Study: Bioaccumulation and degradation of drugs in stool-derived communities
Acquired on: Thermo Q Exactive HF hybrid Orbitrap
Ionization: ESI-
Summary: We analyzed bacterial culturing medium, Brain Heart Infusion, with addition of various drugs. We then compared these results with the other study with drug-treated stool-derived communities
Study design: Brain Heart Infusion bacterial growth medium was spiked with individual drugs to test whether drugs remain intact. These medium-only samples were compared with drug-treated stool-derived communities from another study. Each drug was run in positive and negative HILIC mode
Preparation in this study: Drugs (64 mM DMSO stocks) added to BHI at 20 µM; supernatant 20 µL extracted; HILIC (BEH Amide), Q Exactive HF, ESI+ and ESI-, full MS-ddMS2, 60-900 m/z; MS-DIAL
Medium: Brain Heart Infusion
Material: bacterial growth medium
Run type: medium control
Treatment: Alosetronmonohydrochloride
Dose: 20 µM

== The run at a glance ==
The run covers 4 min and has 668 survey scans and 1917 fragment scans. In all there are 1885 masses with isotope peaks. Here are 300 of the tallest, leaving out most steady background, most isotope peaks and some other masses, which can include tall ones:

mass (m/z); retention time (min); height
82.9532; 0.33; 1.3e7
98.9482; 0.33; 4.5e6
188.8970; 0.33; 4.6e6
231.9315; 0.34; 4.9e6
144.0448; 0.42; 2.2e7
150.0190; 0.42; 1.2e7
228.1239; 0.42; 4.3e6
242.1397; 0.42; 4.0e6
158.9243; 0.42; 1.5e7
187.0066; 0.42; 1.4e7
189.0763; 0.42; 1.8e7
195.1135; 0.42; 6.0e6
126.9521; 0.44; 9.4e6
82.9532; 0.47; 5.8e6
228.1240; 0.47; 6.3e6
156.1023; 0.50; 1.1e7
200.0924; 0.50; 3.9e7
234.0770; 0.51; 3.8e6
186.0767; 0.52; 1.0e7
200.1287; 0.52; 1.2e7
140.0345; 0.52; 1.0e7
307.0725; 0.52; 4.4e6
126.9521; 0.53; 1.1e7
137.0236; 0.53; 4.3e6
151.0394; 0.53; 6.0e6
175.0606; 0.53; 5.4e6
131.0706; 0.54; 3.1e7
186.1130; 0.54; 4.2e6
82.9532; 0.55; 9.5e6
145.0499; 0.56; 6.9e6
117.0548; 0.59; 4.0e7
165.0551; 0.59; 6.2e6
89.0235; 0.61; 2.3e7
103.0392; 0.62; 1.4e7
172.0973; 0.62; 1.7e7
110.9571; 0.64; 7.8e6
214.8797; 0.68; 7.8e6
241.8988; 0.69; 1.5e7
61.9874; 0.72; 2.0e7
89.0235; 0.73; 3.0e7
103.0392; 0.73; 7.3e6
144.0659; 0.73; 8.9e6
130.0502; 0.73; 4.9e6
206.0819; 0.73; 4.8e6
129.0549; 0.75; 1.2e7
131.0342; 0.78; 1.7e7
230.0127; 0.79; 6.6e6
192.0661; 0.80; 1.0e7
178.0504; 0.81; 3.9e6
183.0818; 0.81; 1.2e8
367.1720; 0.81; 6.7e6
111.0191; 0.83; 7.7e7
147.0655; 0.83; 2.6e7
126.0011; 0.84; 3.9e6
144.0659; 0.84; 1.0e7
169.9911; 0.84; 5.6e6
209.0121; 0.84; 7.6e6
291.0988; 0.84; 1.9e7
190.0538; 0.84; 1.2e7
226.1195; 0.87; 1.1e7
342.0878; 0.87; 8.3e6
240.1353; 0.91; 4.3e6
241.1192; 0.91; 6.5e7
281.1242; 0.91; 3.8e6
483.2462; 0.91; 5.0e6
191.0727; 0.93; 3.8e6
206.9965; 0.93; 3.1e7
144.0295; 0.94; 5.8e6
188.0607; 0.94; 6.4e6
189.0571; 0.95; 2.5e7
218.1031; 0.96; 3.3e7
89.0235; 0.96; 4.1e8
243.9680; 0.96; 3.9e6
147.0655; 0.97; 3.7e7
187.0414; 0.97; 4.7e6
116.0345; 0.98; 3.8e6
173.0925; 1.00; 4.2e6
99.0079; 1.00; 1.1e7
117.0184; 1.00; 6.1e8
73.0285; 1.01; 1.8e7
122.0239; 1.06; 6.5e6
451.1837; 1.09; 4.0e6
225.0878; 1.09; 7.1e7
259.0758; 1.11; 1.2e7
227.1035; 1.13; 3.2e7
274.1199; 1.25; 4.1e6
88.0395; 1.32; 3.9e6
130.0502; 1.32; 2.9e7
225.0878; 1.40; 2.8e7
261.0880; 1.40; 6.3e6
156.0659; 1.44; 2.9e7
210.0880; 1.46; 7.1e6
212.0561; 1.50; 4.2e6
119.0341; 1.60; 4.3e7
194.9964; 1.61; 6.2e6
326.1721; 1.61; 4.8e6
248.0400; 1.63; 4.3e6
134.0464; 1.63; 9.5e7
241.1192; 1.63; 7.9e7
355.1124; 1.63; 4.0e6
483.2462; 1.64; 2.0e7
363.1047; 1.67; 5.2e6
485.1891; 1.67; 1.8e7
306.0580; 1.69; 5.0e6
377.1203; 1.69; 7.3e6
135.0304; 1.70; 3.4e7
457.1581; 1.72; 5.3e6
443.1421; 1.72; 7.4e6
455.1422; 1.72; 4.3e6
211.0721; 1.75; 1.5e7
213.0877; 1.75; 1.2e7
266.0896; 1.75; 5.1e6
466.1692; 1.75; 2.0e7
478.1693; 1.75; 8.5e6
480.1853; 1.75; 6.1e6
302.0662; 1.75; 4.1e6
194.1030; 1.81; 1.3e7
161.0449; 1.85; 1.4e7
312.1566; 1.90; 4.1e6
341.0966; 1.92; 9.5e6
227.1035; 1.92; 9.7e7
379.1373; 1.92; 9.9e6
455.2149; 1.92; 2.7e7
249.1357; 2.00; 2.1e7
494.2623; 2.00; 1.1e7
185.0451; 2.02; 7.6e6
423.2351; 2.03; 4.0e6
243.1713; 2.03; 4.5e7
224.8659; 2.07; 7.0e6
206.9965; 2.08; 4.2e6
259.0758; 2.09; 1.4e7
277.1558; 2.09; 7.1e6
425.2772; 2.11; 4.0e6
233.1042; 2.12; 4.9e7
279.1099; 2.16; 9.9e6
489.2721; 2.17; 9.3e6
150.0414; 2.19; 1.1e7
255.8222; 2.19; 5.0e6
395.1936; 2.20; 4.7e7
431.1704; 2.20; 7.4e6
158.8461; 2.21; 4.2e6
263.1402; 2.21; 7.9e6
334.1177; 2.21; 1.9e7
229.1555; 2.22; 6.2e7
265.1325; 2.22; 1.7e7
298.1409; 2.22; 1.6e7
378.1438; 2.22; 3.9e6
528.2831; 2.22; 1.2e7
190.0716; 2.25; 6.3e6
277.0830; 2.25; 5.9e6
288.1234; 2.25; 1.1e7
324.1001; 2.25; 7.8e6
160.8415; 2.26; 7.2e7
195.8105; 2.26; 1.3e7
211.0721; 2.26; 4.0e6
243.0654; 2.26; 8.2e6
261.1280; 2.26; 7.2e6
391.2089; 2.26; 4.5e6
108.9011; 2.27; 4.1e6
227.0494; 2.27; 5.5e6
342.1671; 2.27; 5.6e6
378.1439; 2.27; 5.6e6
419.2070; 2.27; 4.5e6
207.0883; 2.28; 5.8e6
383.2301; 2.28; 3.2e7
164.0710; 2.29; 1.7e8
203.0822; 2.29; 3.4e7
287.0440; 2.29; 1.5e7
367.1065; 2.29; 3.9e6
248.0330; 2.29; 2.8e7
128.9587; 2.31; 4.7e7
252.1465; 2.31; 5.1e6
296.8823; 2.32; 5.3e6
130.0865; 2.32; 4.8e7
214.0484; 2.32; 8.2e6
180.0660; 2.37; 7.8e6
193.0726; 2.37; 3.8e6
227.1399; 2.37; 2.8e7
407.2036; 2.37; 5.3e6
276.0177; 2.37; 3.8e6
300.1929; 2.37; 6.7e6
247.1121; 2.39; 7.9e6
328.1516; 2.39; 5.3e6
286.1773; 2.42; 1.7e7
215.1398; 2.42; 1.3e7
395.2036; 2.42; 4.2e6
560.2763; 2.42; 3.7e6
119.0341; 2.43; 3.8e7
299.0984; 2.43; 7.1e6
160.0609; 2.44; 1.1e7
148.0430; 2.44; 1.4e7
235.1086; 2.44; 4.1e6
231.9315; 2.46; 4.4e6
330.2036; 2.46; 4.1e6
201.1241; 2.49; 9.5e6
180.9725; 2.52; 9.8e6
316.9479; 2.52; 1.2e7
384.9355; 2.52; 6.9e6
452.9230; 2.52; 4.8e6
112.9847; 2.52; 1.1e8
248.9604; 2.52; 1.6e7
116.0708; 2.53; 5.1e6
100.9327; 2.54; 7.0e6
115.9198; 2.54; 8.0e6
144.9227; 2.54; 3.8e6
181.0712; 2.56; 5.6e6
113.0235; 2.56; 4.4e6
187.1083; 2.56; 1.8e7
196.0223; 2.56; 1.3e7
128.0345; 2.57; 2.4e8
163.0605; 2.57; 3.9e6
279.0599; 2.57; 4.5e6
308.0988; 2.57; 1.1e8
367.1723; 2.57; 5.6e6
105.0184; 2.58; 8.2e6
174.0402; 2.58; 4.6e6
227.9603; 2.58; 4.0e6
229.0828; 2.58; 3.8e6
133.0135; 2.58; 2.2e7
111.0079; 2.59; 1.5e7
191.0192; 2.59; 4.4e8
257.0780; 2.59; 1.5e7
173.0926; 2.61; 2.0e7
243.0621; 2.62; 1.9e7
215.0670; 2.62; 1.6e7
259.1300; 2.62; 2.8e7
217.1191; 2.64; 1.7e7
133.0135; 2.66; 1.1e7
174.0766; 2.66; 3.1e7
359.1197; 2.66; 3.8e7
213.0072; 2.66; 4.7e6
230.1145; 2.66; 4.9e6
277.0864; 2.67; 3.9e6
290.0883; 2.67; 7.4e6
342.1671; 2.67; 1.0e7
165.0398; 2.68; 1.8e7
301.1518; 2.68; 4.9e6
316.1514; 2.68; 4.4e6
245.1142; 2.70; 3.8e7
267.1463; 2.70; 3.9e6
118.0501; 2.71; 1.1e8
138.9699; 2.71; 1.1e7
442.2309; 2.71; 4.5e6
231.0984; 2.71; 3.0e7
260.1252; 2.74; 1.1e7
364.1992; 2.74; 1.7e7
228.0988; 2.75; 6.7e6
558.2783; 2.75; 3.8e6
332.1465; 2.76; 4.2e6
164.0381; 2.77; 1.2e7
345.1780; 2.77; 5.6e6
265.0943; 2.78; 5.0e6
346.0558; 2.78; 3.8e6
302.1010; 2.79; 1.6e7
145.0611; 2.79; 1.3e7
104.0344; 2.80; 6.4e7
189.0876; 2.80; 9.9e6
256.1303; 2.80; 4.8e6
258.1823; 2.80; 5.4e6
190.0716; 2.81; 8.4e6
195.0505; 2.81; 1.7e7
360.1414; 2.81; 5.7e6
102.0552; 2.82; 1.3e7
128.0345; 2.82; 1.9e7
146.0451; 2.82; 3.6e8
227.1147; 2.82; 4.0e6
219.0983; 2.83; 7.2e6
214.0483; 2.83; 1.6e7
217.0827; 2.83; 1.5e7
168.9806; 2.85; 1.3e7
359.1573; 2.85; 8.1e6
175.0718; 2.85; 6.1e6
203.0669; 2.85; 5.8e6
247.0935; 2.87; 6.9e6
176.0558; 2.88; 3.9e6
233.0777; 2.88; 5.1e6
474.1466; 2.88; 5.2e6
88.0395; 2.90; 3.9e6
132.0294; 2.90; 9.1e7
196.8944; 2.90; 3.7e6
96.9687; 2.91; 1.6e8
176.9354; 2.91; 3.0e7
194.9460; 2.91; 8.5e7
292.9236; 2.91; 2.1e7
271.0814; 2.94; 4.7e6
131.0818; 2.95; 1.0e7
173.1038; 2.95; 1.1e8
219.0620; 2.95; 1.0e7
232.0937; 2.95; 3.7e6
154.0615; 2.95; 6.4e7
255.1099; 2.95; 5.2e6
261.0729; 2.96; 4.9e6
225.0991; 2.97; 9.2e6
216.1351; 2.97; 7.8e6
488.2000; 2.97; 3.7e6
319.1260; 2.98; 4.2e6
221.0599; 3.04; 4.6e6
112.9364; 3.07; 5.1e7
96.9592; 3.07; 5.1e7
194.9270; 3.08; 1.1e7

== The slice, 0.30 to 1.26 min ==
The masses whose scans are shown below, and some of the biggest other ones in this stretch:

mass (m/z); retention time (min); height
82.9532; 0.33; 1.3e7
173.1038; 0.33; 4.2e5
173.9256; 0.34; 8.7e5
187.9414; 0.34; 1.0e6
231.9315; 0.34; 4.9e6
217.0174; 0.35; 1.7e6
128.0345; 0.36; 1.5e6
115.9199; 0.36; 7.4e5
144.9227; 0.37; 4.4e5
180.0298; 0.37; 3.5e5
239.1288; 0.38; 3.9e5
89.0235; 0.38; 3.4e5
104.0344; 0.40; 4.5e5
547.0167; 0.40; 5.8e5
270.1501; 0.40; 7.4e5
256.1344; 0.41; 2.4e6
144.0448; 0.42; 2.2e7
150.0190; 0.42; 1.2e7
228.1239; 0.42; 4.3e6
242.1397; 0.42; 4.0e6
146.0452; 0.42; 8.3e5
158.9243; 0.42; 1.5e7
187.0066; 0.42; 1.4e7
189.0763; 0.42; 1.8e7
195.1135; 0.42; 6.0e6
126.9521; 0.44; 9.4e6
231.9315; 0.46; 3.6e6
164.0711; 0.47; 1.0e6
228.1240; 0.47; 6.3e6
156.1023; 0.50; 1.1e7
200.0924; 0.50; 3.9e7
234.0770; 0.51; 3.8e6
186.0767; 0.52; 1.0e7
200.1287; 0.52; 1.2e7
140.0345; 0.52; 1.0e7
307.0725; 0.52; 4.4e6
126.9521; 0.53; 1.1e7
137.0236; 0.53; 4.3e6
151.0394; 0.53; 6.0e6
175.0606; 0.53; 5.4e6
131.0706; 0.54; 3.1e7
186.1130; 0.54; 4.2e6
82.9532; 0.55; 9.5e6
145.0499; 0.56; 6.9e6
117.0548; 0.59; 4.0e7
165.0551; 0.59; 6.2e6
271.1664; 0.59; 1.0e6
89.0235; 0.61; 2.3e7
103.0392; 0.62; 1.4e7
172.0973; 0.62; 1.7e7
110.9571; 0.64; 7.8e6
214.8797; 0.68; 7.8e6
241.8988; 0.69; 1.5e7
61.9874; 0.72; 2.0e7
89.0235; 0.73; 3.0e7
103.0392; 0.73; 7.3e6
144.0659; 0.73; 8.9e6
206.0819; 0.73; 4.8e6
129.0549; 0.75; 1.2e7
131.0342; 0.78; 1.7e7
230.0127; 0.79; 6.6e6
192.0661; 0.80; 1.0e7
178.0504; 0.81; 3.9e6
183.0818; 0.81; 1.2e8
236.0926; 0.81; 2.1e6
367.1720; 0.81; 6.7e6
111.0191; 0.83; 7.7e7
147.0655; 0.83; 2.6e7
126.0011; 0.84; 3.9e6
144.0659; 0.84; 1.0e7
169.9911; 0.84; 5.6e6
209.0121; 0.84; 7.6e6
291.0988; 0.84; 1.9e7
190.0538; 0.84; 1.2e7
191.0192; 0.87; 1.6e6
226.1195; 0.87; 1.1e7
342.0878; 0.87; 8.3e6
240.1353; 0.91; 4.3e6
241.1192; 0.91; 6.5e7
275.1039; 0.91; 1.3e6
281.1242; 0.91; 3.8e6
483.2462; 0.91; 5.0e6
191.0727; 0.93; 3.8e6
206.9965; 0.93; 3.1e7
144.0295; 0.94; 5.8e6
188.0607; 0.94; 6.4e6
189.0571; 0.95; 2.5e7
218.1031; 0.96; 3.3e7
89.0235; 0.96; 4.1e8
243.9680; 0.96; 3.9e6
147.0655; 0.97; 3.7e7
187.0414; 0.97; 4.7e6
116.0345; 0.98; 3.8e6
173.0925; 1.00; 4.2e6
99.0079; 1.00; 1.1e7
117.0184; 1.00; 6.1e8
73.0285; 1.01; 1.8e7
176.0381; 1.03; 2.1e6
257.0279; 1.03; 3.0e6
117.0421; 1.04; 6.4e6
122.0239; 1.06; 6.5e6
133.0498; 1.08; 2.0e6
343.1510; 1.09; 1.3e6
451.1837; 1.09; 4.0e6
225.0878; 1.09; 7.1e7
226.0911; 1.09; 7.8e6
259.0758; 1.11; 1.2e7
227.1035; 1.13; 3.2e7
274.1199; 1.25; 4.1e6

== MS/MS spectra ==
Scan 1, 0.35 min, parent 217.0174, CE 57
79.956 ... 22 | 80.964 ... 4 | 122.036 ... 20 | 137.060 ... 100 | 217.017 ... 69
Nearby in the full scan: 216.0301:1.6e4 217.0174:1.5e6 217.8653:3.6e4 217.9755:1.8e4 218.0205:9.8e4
C8H9O5S-; most likely C8H10O5S as [M-H]-. No structure assigned. Confidence 0.87.
Possible structures for C8H10O5S [M-H]- (probability):
- 2-methoxy-4-methylphenol sulfate, COc1cc(C)ccc1OS(=O)(=O)O (0.39)
- none of these (0.61)

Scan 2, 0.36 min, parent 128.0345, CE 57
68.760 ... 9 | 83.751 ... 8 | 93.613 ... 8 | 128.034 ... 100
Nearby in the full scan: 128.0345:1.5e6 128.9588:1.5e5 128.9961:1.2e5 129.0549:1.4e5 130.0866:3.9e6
Composition C5H6NO3-; not identified further. A better scan would help confirm this.

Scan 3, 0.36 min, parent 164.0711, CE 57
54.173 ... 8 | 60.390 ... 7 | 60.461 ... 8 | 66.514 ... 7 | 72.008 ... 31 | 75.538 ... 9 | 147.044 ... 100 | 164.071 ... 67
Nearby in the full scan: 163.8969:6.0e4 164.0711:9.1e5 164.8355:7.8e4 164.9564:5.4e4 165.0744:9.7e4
Best structure, with high confidence: Phenylalanine, NC(Cc1ccccc1)C(=O)O (C9H11NO2, [M-H]-). Confidence 0.97.
Possible structures for C9H11NO2 [M-H]- (probability):
- Phenylalanine, NC(Cc1ccccc1)C(=O)O (0.97)
- none of these (0.03)

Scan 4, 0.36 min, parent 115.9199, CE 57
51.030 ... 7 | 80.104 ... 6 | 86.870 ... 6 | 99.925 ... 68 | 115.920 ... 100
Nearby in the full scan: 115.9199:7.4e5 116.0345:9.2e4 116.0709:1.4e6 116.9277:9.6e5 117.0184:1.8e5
Reads as inorganic or metal-containing ion. Confidence 0.65. The spectrum may be mixed.

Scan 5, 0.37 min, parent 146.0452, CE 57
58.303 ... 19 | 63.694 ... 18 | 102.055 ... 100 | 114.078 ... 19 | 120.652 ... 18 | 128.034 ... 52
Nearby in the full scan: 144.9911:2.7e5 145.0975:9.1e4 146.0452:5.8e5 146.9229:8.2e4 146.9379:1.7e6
C5H8NO4-; most likely C5H9NO4 as [M-H]-. No structure assigned. Confidence 0.92.
Possible structures for C5H9NO4 [M-H]- (probability):
- glutamic acid, NC(CCC(=O)O)C(=O)O (0.41)
- threo-beta-Methylaspartic acid, CC(C(=O)O)C(N)C(=O)O (0.08)
- none of these (0.51)

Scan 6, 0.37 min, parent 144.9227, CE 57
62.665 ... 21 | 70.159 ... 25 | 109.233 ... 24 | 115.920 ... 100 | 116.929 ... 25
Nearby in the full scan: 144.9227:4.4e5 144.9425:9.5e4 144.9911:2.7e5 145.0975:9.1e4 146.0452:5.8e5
Reads as inorganic or metal-containing ion. A better scan would help confirm this. Confidence 0.78. The spectrum may be mixed.

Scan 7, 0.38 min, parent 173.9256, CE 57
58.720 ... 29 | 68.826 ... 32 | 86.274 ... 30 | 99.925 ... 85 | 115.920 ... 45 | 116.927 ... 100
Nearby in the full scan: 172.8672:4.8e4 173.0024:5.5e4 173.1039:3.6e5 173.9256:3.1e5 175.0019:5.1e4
Reads as metal adduct ion. Confidence 0.86.

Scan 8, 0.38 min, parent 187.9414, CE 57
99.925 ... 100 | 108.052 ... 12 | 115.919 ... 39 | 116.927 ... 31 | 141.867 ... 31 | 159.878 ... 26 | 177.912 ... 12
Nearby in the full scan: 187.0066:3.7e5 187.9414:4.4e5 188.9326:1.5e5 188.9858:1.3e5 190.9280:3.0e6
Reads as inorganic or metal-containing ion. Confidence 0.80.

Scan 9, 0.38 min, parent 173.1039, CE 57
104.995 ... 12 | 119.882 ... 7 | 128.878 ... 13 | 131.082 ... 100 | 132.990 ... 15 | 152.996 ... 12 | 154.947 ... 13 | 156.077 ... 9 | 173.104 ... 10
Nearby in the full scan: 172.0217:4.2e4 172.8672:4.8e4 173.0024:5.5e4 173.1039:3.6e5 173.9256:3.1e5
Tentatively Arginine, NC(N)=NCCCC(N)C(=O)O (C6H14N4O2, [M-H]-). A better scan would help confirm this. Confidence 0.60.
Possible structures for C6H14N4O2 [M-H]- (probability):
- Arginine, NC(N)=NCCCC(N)C(=O)O (0.60)
- none of these (0.40)

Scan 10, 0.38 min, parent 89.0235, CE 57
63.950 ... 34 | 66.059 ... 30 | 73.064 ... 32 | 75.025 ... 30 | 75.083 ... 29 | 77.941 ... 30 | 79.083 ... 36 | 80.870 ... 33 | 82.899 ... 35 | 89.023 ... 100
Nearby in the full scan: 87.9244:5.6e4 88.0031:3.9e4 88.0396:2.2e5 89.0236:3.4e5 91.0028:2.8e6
Ion formula probably C3H5O3-. A better scan would help confirm this. Some main peaks are unassigned, so the spectrum may be mixed.

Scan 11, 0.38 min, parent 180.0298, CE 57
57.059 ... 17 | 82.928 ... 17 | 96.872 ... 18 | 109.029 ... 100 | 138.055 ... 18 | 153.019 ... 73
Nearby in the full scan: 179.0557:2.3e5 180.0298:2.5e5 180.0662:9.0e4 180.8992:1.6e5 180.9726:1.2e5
C8H6NO4-; most likely C8H7NO4 as [M-H]-. No structure assigned. Confidence 0.84.

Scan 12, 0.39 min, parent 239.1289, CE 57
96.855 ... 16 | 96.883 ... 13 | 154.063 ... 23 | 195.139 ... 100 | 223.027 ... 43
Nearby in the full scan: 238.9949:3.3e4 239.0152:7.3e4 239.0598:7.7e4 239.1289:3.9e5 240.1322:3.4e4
C13H19O4-; most likely C13H20O4 as [M-H]-. No structure assigned. A better scan would help confirm this. Confidence 0.92.
Possible structures for C13H20O4 [M-H]- (probability):
- CC(C)CC(=O)C1=C(O)C(CC(C)C)OC1=O (0.18)
- none of these (0.82)

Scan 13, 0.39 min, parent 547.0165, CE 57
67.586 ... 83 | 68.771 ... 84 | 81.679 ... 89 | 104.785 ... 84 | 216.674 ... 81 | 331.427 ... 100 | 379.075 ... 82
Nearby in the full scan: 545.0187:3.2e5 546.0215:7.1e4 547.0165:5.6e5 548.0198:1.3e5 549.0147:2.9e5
Ion formula probably C20H19O14S2-. This ion alone may not settle the call. Some main peaks are unassigned, so the spectrum may be mixed.

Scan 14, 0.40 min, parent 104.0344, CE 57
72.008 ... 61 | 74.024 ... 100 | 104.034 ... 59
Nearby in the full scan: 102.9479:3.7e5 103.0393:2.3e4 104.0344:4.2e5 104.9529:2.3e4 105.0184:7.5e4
Tentatively SERINE, NC(CO)C(=O)O (C3H7NO3, [M-H]-). A better scan would help confirm this. Confidence 0.69.
Possible structures for C3H7NO3 [M-H]- (probability):
- SERINE, NC(CO)C(=O)O (0.69)
- 2,3-dihydroxypropanamide, NC(=O)C(O)CO (0.08)
- none of these (0.23)

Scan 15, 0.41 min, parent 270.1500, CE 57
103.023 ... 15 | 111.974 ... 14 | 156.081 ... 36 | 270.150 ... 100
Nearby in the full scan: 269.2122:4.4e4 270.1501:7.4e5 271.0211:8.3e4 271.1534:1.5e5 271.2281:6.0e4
Ion formula probably C17H20NO2-. Confidence 0.62.

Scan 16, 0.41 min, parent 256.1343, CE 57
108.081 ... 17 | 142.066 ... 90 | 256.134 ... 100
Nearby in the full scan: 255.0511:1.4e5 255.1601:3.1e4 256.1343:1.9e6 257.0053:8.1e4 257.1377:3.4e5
Ion formula probably C16H18NO2-. Confidence 0.78.

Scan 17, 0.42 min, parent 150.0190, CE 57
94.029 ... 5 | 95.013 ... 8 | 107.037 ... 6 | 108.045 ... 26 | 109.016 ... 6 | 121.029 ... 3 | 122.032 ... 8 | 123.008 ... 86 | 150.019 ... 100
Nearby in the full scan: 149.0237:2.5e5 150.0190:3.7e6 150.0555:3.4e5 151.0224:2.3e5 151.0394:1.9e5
Ion formula probably C7H4NO3-. Confidence 0.52.
Possible structures for C7H5NO3 [M-H]- (probability):
- N-(3,6-dioxocyclohexa-1,4-dien-1-yl)formamide, O=CNC1=CC(=O)C=CC1=O (0.07)
- 1,3-benzoxazole-4,7-diol, Oc1ccc(O)c2ocnc12 (0.06)
- O=CNC1=CC(=O)C(=O)C=C1 (in silico) (0.05)
- 1,3-benzoxazole-6,7-diol, Oc1ccc2ncoc2c1O (0.03)
- none of these (0.79)

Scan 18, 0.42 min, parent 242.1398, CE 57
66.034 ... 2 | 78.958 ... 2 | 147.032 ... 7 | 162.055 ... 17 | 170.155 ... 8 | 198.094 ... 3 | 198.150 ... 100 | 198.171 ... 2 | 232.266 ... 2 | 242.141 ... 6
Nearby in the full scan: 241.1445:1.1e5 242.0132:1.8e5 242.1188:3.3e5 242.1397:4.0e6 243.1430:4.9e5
Ion formula probably C12H20NO4-. Confidence 0.56.

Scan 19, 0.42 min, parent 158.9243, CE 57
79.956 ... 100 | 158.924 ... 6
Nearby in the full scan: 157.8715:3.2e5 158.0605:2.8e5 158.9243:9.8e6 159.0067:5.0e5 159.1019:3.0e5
Tentatively (sulfodisulfanyl)methane, CSSS(=O)(=O)O (CH4O3S3, [M-H]-). A better scan would help confirm this. Confidence 0.69.
Possible structures for CH4O3S3 [M-H]- (probability):
- (sulfodisulfanyl)methane, CSSS(=O)(=O)O (0.69)
- none of these (0.31)

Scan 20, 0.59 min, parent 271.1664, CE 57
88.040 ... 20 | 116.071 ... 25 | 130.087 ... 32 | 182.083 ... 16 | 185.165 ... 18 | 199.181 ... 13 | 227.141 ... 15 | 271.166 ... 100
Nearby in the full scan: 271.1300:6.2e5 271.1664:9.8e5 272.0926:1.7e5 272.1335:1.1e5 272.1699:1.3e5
Ion formula probably C13H23N2O4-. Confidence 0.83. Class: Carboxylic acids and derivatives.
Possible structures for C13H24N2O4 [M-H]- (probability):
- CC(=O)NC(C(=O)NC(CC(C)C)C(=O)O)C(C)C (0.07)
- CC(=O)NC(CC(C)C)C(=O)NC(C(=O)O)C(C)C (0.05)
- none of these (0.88)

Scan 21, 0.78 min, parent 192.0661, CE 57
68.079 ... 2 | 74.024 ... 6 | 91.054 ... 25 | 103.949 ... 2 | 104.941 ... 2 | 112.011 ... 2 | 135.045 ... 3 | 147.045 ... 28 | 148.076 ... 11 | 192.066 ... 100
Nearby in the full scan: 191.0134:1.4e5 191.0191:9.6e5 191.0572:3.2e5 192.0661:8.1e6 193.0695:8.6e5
C10H10NO3-; most likely C10H11NO3 as [M-H]-. No structure assigned. Confidence 0.96.
Possible structures for C10H11NO3 [M-H]- (probability):
- N-Formyl-phenylalanine, O=CNC(Cc1ccccc1)C(=O)O (0.35)
- none of these (0.65)

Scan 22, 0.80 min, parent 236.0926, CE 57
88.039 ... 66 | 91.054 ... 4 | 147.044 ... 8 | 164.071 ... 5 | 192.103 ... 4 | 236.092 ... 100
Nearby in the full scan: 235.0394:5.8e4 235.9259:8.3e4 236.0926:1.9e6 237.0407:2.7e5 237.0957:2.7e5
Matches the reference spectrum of N-lactoyl-phenylalanine. Formula C12H15NO4, ion [M-H]-, structure CC(O)C(=O)NC(Cc1ccccc1)C(=O)O. Stereochemistry is not determined.

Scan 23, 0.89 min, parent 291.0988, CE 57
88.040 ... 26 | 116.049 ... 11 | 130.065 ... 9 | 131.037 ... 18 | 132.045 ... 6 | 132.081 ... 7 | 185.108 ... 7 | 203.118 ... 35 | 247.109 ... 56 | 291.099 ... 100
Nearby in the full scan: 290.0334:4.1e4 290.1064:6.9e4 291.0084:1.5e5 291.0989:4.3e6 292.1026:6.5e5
Ion formula probably C14H15N2O5-. Confidence 0.56.

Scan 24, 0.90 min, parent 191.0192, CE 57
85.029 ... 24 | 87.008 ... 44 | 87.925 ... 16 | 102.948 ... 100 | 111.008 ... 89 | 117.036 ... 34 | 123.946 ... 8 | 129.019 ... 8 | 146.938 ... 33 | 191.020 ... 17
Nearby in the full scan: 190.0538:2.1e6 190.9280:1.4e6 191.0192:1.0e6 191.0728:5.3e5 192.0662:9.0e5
Likely Citric acid, O=C(O)CC(O)(CC(=O)O)C(=O)O (C6H8O7, [M-H]-). The spectrum may be mixed.

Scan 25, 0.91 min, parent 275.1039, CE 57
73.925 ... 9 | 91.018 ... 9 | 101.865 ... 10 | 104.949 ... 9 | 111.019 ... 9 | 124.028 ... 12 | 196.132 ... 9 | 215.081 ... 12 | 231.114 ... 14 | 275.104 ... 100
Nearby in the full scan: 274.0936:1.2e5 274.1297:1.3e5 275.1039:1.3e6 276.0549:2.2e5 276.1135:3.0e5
Ion formula probably C14H15N2O4-. A better scan would help confirm this. Confidence 0.75.

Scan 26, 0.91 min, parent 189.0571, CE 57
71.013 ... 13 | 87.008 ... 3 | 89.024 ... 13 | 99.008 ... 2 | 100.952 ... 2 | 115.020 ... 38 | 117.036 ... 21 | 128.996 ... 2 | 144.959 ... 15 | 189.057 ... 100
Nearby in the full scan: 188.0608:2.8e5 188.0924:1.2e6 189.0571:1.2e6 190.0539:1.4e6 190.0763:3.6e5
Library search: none. No confident formula.

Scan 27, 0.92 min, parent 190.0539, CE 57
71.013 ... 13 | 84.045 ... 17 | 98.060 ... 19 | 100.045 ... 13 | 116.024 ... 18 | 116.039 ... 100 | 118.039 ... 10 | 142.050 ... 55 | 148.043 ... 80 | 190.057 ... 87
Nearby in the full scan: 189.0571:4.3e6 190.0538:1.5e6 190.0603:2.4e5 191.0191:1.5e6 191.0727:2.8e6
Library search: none. No confident formula. Mass differences fit C2H2O to 148.043, CH4S to 142.050.

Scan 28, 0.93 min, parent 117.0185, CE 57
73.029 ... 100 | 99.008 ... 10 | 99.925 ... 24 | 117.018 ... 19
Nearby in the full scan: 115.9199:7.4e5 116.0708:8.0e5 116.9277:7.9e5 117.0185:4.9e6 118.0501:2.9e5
Likely Succinic acid, O=C(O)CCC(=O)O (C4H6O4, [M-H]-). Confidence 0.75.
Possible structures for C4H6O4 [M-H]- (probability):
- Succinic acid, O=C(O)CCC(=O)O (0.75)
- none of these (0.25)

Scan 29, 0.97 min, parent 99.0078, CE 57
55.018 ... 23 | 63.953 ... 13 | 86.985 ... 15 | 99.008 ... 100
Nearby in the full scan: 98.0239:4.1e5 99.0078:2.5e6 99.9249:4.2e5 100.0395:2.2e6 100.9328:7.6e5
Ion formula probably C4H3O3-.

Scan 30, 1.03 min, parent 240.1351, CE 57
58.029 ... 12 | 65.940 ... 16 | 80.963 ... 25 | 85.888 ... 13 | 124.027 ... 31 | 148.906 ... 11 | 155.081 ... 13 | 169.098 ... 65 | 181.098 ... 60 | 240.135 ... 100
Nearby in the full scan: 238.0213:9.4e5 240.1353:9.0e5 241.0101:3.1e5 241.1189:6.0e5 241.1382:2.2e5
[M-H]- of C11H19N3O3; a weak lead is CC(C)CC1NC(=O)C(CCC(N)=O)NC1=O or something close to it. Confidence 0.50.

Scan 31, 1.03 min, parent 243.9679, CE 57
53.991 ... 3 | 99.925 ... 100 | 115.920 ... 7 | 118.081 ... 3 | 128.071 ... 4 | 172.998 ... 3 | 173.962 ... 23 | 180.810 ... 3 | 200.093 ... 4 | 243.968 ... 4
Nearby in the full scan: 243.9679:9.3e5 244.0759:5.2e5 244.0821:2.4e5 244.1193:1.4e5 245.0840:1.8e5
Reads as inorganic or metal-containing ion. Confidence 0.80.

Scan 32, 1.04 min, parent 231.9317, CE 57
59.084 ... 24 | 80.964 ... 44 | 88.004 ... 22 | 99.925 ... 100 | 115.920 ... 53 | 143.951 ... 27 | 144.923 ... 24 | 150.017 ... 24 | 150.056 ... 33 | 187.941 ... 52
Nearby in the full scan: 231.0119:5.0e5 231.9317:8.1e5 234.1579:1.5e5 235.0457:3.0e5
Reads as inorganic or metal-containing ion. Confidence 0.65.

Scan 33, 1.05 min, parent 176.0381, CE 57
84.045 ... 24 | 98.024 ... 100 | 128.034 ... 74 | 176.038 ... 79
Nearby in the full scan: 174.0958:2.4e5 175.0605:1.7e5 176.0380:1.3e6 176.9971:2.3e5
Likely N-formyl-l-methionine, CSCCC(NC=O)C(=O)O (C6H11NO3S, [M-H]-). Confidence 0.74. Class: Carboxylic acids and derivatives.
Possible structures for C6H11NO3S [M-H]- (probability):
- N-formyl-l-methionine, CSCCC(NC=O)C(=O)O (0.74)
- none of these (0.26)

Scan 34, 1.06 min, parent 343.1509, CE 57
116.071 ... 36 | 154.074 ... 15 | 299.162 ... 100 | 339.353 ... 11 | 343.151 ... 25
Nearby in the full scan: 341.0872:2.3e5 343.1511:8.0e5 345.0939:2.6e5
Ion formula probably C15H23N2O7-. Confidence 0.71.

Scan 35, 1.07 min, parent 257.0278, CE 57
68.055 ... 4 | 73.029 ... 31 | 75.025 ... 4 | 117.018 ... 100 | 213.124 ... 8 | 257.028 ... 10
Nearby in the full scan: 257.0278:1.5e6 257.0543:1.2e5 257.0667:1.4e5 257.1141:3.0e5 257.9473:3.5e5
Ion formula probably C10H9O8-. Confidence 0.71.

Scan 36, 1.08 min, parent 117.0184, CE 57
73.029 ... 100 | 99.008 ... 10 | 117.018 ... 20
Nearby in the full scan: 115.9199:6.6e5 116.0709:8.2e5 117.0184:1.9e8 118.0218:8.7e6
Likely Succinic acid, O=C(O)CCC(=O)O (C4H6O4, [M-H]-). Confidence 0.72.
Possible structures for C4H6O4 [M-H]- (probability):
- Succinic acid, O=C(O)CCC(=O)O (0.72)
- none of these (0.28)

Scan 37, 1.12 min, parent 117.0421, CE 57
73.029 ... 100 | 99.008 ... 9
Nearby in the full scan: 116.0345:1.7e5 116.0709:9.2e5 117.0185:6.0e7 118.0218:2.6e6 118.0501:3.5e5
Ion formula probably C2H5N4O2-. A better scan would help confirm this. Confidence 0.73. The spectrum may be mixed.
Possible structures for C2H6N4O2 [M-H]- (probability):
- Biurea, NC(=O)NNC(N)=O (0.18)
- none of these (0.82)

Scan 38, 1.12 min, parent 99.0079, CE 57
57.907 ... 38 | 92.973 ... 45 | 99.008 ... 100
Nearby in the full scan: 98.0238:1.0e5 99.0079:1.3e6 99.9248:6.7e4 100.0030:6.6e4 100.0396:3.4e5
Elutes with scan 36, which has this ion among its fragments, so it may be a piece broken off in the ion source. Going by this scan only: Composition C4H3O3-; not identified further. A better scan would help confirm this.

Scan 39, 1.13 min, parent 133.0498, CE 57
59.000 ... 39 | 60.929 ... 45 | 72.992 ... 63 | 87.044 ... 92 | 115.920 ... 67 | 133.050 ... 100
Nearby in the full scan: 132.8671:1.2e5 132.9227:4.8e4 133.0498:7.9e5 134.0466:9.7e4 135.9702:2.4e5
Ion formula probably C5H9O4-. Confidence 0.88.

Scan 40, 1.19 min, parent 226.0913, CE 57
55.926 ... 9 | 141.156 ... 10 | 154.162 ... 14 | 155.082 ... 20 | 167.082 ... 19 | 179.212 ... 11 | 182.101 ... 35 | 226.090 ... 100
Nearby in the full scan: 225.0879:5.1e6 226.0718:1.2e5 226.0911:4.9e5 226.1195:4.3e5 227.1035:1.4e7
Ion formula probably C7H16NO7-. A better scan would help confirm this. The spectrum may be mixed.

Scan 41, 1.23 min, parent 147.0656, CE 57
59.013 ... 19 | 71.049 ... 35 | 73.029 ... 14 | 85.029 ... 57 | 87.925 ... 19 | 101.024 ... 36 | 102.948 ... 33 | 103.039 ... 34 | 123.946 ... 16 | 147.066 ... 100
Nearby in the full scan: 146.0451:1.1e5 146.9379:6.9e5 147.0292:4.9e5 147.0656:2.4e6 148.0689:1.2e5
Ion formula probably C6H11O4-. Confidence 0.88.

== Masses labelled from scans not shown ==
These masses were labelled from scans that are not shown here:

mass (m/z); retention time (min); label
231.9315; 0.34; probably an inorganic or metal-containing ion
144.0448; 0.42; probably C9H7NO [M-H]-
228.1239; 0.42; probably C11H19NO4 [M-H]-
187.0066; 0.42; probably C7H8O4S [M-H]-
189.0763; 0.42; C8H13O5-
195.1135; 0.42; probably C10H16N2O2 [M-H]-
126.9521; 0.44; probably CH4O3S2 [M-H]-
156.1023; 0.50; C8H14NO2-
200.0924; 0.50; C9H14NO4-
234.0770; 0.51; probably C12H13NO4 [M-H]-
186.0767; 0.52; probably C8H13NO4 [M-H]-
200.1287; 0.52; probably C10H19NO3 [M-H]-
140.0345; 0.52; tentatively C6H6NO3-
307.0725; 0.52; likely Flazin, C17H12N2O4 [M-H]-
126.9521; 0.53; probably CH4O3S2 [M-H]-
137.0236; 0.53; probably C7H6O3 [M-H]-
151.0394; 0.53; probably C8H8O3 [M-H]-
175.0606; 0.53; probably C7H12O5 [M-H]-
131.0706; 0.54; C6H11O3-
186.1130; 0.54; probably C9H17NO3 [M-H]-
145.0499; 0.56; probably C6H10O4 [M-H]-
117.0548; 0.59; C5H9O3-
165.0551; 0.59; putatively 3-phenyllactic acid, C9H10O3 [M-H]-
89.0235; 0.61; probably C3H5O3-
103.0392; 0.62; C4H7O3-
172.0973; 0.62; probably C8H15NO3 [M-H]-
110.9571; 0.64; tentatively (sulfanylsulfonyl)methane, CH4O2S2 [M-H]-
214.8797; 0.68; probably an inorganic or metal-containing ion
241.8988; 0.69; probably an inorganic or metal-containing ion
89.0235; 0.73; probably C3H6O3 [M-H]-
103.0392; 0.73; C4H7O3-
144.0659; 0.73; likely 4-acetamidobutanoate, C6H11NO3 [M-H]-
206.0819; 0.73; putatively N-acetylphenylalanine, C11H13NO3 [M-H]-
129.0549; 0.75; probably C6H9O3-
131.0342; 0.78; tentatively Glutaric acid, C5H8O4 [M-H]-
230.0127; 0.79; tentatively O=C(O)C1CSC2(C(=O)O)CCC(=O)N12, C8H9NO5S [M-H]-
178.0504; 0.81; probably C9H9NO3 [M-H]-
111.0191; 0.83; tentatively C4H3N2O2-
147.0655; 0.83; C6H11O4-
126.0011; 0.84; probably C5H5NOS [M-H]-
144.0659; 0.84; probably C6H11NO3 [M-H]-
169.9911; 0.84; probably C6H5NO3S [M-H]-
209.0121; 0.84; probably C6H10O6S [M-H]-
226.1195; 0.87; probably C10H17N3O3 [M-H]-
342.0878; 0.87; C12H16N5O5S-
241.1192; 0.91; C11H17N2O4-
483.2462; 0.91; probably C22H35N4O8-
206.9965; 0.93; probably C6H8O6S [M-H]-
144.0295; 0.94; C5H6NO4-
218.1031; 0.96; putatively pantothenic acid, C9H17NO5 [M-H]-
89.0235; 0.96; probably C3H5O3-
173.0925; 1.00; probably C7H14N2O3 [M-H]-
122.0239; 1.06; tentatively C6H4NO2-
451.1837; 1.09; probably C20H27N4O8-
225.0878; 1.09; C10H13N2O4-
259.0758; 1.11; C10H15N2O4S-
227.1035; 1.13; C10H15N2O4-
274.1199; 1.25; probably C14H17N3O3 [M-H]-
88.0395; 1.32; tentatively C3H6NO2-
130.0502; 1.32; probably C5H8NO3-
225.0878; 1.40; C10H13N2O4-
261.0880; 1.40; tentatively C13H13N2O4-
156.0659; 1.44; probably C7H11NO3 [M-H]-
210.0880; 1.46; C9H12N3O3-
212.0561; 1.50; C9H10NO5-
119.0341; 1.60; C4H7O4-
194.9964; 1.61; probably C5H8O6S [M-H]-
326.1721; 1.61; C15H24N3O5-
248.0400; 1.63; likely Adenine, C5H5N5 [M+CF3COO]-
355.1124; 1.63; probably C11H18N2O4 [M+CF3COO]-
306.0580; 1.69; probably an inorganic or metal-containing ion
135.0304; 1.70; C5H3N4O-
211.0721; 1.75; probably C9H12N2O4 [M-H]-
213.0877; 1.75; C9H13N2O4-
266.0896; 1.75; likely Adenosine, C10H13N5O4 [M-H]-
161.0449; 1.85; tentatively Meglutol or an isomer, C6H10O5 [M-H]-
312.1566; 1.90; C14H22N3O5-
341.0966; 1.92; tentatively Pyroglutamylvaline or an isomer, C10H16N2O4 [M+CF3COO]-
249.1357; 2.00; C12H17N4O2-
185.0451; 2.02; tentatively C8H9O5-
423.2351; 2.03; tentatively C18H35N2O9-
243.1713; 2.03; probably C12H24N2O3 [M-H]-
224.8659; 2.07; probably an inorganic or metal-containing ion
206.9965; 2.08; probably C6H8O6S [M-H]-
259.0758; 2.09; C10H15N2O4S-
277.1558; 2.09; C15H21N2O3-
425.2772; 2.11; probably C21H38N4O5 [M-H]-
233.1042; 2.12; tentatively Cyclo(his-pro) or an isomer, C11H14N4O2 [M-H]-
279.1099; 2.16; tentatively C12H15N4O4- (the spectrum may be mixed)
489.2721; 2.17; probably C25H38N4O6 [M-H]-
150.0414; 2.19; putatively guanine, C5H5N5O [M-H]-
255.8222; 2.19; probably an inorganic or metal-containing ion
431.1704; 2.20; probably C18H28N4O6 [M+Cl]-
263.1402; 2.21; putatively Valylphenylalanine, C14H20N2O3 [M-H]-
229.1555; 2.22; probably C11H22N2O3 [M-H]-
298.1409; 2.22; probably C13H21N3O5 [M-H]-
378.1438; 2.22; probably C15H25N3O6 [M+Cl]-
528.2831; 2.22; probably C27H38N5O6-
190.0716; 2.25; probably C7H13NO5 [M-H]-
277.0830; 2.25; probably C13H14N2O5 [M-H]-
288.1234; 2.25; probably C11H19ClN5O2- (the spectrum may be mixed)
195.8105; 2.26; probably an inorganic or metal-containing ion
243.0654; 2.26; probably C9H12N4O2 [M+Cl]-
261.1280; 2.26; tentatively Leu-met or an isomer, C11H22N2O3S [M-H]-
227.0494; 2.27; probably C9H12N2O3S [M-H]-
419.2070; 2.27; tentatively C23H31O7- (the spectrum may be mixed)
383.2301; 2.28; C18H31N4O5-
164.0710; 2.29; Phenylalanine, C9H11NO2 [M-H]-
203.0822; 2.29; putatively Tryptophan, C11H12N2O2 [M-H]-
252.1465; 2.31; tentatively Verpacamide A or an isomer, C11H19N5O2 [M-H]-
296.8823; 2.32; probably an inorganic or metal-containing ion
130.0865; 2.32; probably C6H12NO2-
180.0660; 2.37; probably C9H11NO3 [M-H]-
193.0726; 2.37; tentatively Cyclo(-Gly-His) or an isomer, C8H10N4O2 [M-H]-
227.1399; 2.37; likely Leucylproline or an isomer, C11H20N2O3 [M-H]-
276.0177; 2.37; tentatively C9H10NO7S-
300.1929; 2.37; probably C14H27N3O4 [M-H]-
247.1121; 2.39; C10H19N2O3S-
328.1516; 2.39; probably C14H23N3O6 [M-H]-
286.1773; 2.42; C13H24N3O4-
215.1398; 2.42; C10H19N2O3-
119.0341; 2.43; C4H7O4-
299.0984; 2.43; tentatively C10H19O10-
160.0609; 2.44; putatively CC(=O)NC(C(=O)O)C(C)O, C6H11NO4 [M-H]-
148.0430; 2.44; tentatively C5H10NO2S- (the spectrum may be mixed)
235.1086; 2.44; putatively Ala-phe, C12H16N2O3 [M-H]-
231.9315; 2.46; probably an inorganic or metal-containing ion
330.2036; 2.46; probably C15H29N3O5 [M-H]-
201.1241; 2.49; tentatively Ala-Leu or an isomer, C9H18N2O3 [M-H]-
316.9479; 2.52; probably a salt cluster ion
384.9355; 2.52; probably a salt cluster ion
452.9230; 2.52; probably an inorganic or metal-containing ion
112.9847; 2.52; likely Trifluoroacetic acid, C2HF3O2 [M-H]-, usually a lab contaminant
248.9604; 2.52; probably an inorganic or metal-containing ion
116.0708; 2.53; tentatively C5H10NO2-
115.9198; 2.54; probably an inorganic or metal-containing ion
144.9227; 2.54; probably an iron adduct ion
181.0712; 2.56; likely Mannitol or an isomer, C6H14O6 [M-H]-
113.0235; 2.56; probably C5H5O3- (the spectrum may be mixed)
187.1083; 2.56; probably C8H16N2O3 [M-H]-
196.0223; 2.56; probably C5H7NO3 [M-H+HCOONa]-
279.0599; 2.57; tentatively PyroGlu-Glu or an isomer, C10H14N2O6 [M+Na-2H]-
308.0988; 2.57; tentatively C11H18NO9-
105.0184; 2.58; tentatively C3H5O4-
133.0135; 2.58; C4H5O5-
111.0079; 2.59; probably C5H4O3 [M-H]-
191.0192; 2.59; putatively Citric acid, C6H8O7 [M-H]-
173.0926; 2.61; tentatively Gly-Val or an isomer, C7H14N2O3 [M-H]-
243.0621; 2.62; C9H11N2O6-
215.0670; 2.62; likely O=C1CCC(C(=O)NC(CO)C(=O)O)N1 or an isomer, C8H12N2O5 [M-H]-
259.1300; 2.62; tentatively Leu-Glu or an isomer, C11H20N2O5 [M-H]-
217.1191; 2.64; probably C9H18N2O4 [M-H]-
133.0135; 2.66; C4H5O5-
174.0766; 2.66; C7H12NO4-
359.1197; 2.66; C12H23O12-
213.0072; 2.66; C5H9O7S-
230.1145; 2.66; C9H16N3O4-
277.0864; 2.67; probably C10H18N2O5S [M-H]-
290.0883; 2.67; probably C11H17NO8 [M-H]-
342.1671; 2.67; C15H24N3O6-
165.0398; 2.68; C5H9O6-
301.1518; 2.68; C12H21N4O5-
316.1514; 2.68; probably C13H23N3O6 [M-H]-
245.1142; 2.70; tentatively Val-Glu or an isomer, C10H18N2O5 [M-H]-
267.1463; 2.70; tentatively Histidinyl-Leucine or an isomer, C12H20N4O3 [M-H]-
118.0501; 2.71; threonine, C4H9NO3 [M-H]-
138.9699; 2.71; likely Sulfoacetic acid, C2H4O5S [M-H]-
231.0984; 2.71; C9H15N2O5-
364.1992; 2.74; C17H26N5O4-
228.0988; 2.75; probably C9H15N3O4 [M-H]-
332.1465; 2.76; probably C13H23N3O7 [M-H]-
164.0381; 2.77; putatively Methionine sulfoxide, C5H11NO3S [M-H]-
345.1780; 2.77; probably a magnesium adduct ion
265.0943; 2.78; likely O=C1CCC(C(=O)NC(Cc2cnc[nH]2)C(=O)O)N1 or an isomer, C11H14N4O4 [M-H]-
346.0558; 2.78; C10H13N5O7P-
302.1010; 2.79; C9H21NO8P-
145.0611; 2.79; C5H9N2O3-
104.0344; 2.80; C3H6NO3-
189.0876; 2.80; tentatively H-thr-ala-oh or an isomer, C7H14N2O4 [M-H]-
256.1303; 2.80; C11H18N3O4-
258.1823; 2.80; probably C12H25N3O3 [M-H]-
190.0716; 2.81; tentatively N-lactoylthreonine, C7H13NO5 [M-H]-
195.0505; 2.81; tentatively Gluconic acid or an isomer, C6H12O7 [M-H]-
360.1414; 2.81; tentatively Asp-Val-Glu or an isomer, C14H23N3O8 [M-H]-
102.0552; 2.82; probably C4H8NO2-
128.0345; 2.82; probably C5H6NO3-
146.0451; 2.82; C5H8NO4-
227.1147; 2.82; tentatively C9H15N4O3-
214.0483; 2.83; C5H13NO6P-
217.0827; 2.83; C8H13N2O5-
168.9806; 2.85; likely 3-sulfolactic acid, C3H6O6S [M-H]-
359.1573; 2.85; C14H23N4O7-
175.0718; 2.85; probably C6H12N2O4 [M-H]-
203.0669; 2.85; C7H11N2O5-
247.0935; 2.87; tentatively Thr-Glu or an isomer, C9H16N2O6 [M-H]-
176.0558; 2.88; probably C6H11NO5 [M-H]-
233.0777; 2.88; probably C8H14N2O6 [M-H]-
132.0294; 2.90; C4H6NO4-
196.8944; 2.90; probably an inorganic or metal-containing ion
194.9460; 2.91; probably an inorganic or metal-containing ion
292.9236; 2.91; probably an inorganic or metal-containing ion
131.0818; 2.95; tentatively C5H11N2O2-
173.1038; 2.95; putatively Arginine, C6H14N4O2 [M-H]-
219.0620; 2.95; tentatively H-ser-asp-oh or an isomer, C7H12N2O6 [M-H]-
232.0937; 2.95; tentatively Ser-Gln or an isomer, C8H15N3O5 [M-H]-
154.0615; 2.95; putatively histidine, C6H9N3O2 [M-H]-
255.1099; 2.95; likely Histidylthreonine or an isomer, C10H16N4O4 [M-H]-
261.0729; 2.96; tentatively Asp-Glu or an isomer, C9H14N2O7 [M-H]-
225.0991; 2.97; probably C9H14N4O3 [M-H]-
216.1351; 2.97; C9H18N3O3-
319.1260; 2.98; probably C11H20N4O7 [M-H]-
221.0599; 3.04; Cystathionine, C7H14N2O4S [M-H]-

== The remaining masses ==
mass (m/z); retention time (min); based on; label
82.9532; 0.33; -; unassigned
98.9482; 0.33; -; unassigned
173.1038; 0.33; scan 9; tentatively Arginine, C6H14N4O2 [M-H]-
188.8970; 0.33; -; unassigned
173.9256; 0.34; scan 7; probably a metal adduct ion
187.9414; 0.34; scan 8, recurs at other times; probably an inorganic or metal-containing ion (perhaps background, or a peak's tail)
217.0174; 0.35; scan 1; probably C8H10O5S [M-H]-
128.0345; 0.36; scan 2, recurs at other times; probably C5H6NO3- (perhaps background, or a peak's tail)
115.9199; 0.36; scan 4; probably an inorganic or metal-containing ion
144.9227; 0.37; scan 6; probably an inorganic or metal-containing ion
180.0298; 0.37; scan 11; probably C8H7NO4 [M-H]-
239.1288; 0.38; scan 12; probably C13H20O4 [M-H]-
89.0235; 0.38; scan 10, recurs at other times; tentatively C3H5O3- (the spectrum may be mixed) (perhaps background, or a peak's tail)
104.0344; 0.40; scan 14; tentatively SERINE, C3H7NO3 [M-H]-
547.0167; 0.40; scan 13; tentatively C20H19O14S2- (the spectrum may be mixed)
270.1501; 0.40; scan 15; tentatively C17H20NO2-
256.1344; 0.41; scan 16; tentatively C16H18NO2-
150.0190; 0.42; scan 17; tentatively C7H4NO3-
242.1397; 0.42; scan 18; tentatively C12H20NO4-
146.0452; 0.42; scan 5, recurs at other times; probably C5H9NO4 [M-H]- (perhaps background, or a peak's tail)
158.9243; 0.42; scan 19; tentatively (sulfodisulfanyl)methane, CH4O3S3 [M-H]-
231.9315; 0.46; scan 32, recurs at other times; probably an inorganic or metal-containing ion (perhaps background, or a peak's tail)
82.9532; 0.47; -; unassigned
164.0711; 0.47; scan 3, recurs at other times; Phenylalanine, C9H11NO2 [M-H]- (perhaps background, or a peak's tail)
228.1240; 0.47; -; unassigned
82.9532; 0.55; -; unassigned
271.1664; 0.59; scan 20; tentatively C13H23N2O4-
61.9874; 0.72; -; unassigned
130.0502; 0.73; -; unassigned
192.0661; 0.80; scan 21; probably C10H11NO3 [M-H]-
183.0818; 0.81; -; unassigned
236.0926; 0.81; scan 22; putatively N-lactoyl-phenylalanine, C12H15NO4 [M-H]-
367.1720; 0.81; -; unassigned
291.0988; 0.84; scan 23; tentatively C14H15N2O5-
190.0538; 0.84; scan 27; unassigned
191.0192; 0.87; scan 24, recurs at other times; likely Citric acid, C6H8O7 [M-H]- (the spectrum may be mixed) (perhaps background, or a peak's tail)
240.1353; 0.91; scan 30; tentatively CC(C)CC1NC(=O)C(CCC(N)=O)NC1=O or an isomer, C11H19N3O3 [M-H]-
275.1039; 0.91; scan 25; tentatively C14H15N2O4-
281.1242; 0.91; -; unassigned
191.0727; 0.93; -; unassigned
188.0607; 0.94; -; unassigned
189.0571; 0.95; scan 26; unassigned
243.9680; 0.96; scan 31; probably an inorganic or metal-containing ion
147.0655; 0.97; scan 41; tentatively C6H11O4-
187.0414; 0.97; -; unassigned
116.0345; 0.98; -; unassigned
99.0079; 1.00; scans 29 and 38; tentatively C4H3O3-
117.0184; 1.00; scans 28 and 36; likely Succinic acid, C4H6O4 [M-H]-
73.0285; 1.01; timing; probably an in-source fragment of the molecule that gives 117.0184 (likely Succinic acid)
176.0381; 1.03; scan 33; likely N-formyl-l-methionine, C6H11NO3S [M-H]-
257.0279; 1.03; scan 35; tentatively C10H9O8-
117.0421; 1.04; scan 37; tentatively C2H5N4O2- (the spectrum may be mixed)
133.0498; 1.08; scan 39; tentatively C5H9O4-
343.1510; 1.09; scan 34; tentatively C15H23N2O7-
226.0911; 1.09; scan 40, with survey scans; probably an isotope peak of 225.0878, and not the ion that its scan alone suggests
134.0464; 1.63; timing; probably [M-H]- of the molecule that gives 248.0400 (likely Adenine)
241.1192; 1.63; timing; probably [M-H]- of the molecule that gives 355.1124 (C11H18N2O4)
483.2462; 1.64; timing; probably [2M-H]- of the molecule that gives 355.1124 (C11H18N2O4)
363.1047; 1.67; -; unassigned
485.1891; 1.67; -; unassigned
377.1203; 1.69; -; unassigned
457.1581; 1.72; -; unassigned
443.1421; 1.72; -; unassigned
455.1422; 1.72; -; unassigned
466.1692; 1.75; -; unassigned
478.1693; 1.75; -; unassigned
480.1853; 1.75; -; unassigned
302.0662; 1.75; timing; probably [M+Cl]- of the molecule that gives 266.0896 (likely Adenosine)
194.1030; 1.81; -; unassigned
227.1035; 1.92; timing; probably [M-H]- of the molecule that gives 341.0966 (tentatively Pyroglutamylvaline or an isomer)
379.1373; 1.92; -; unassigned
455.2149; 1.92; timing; probably [2M-H]- of the molecule that gives 341.0966 (tentatively Pyroglutamylvaline or an isomer)
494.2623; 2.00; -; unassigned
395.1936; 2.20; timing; probably [M-H]- of the molecule that gives 431.1704 (C18H28N4O6)
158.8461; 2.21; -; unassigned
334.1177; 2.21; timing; probably [M+Cl]- of the molecule that gives 298.1409 (C13H21N3O5)
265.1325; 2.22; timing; probably [M+Cl]- of the molecule that gives 229.1555 (C11H22N2O3)
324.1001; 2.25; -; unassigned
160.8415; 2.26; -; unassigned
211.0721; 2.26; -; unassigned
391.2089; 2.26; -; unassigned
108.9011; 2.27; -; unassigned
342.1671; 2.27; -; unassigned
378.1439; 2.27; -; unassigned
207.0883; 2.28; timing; probably [M-H]- of the molecule that gives 243.0654 (C9H12N4O2)
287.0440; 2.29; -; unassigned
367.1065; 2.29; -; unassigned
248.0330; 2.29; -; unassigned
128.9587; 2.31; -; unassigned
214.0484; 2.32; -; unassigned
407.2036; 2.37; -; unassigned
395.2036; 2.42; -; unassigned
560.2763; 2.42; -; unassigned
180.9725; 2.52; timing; probably [M-H+HCOONa]- of the molecule that gives 112.9847 (likely Trifluoroacetic acid), usually a lab contaminant
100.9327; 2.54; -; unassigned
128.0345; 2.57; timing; probably [M-H]- of the molecule that gives 196.0223 (C5H7NO3)
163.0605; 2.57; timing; probably [M-H-H2O]- of the molecule that gives 181.0712 (likely Mannitol or an isomer)
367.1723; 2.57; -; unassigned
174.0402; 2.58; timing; probably [M+HCOO]- of the molecule that gives 196.0223 (C5H7NO3)
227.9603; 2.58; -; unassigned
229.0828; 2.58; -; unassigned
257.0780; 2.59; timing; probably [M-H]- of the molecule that gives 279.0599 (tentatively PyroGlu-Glu or an isomer)
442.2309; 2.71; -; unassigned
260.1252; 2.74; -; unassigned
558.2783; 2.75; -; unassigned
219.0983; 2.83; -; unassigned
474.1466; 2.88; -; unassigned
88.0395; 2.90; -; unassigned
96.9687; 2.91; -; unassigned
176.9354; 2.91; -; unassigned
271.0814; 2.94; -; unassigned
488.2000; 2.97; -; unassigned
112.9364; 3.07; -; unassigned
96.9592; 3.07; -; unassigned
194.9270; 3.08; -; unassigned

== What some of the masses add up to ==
- At 1.00 min, 2 masses probably come from one molecule, likely Succinic acid (C4H6O4): 117.0184 [M-H]- and 73.0285 fragment.
- At 1.63 min, 2 masses probably come from one molecule, likely Adenine (C5H5N5): 248.0400 [M+CF3COO]- and 134.0464 [M-H]-.
- At 1.63 min, 3 masses probably come from one molecule, C11H18N2O4: 355.1124 [M+CF3COO]-, 241.1192 [M-H]- and 483.2462 [2M-H]-.
- At 1.75 min, 2 masses probably come from one molecule, likely Adenosine (C10H13N5O4): 266.0896 [M-H]- and 302.0662 [M+Cl]-.
- At 1.92 min, 3 masses probably come from one molecule, tentatively Pyroglutamylvaline or an isomer (C10H16N2O4): 341.0966 [M+CF3COO]-, 227.1035 [M-H]- and 455.2149 [2M-H]-.
- At 2.20 min, 2 masses probably come from one molecule, C18H28N4O6: 431.1704 [M+Cl]- and 395.1936 [M-H]-.
- At 2.22 min, 2 masses probably come from one molecule, C11H22N2O3: 229.1555 [M-H]- and 265.1325 [M+Cl]-.
- At 2.22 min, 2 masses probably come from one molecule, C13H21N3O5: 298.1409 [M-H]- and 334.1177 [M+Cl]-.
- At 2.26 min, 2 masses probably come from one molecule, C9H12N4O2: 243.0654 [M+Cl]- and 207.0883 [M-H]-.
- At 2.52 min, 2 masses probably come from one molecule, likely Trifluoroacetic acid (C2HF3O2), usually a lab contaminant: 112.9847 [M-H]- and 180.9725 [M-H+HCOONa]-.
- At 2.56 min, 2 masses probably come from one molecule, likely Mannitol or an isomer (C6H14O6): 181.0712 [M-H]- and 163.0605 [M-H-H2O]-.
- At 2.56 min, 3 masses probably come from one molecule, C5H7NO3: 196.0223 [M-H+HCOONa]-, 128.0345 [M-H]- and 174.0402 [M+HCOO]-.
- At 2.57 min, 2 masses probably come from one molecule, tentatively PyroGlu-Glu or an isomer (C10H14N2O6): 279.0599 [M+Na-2H]- and 257.0780 [M-H]-.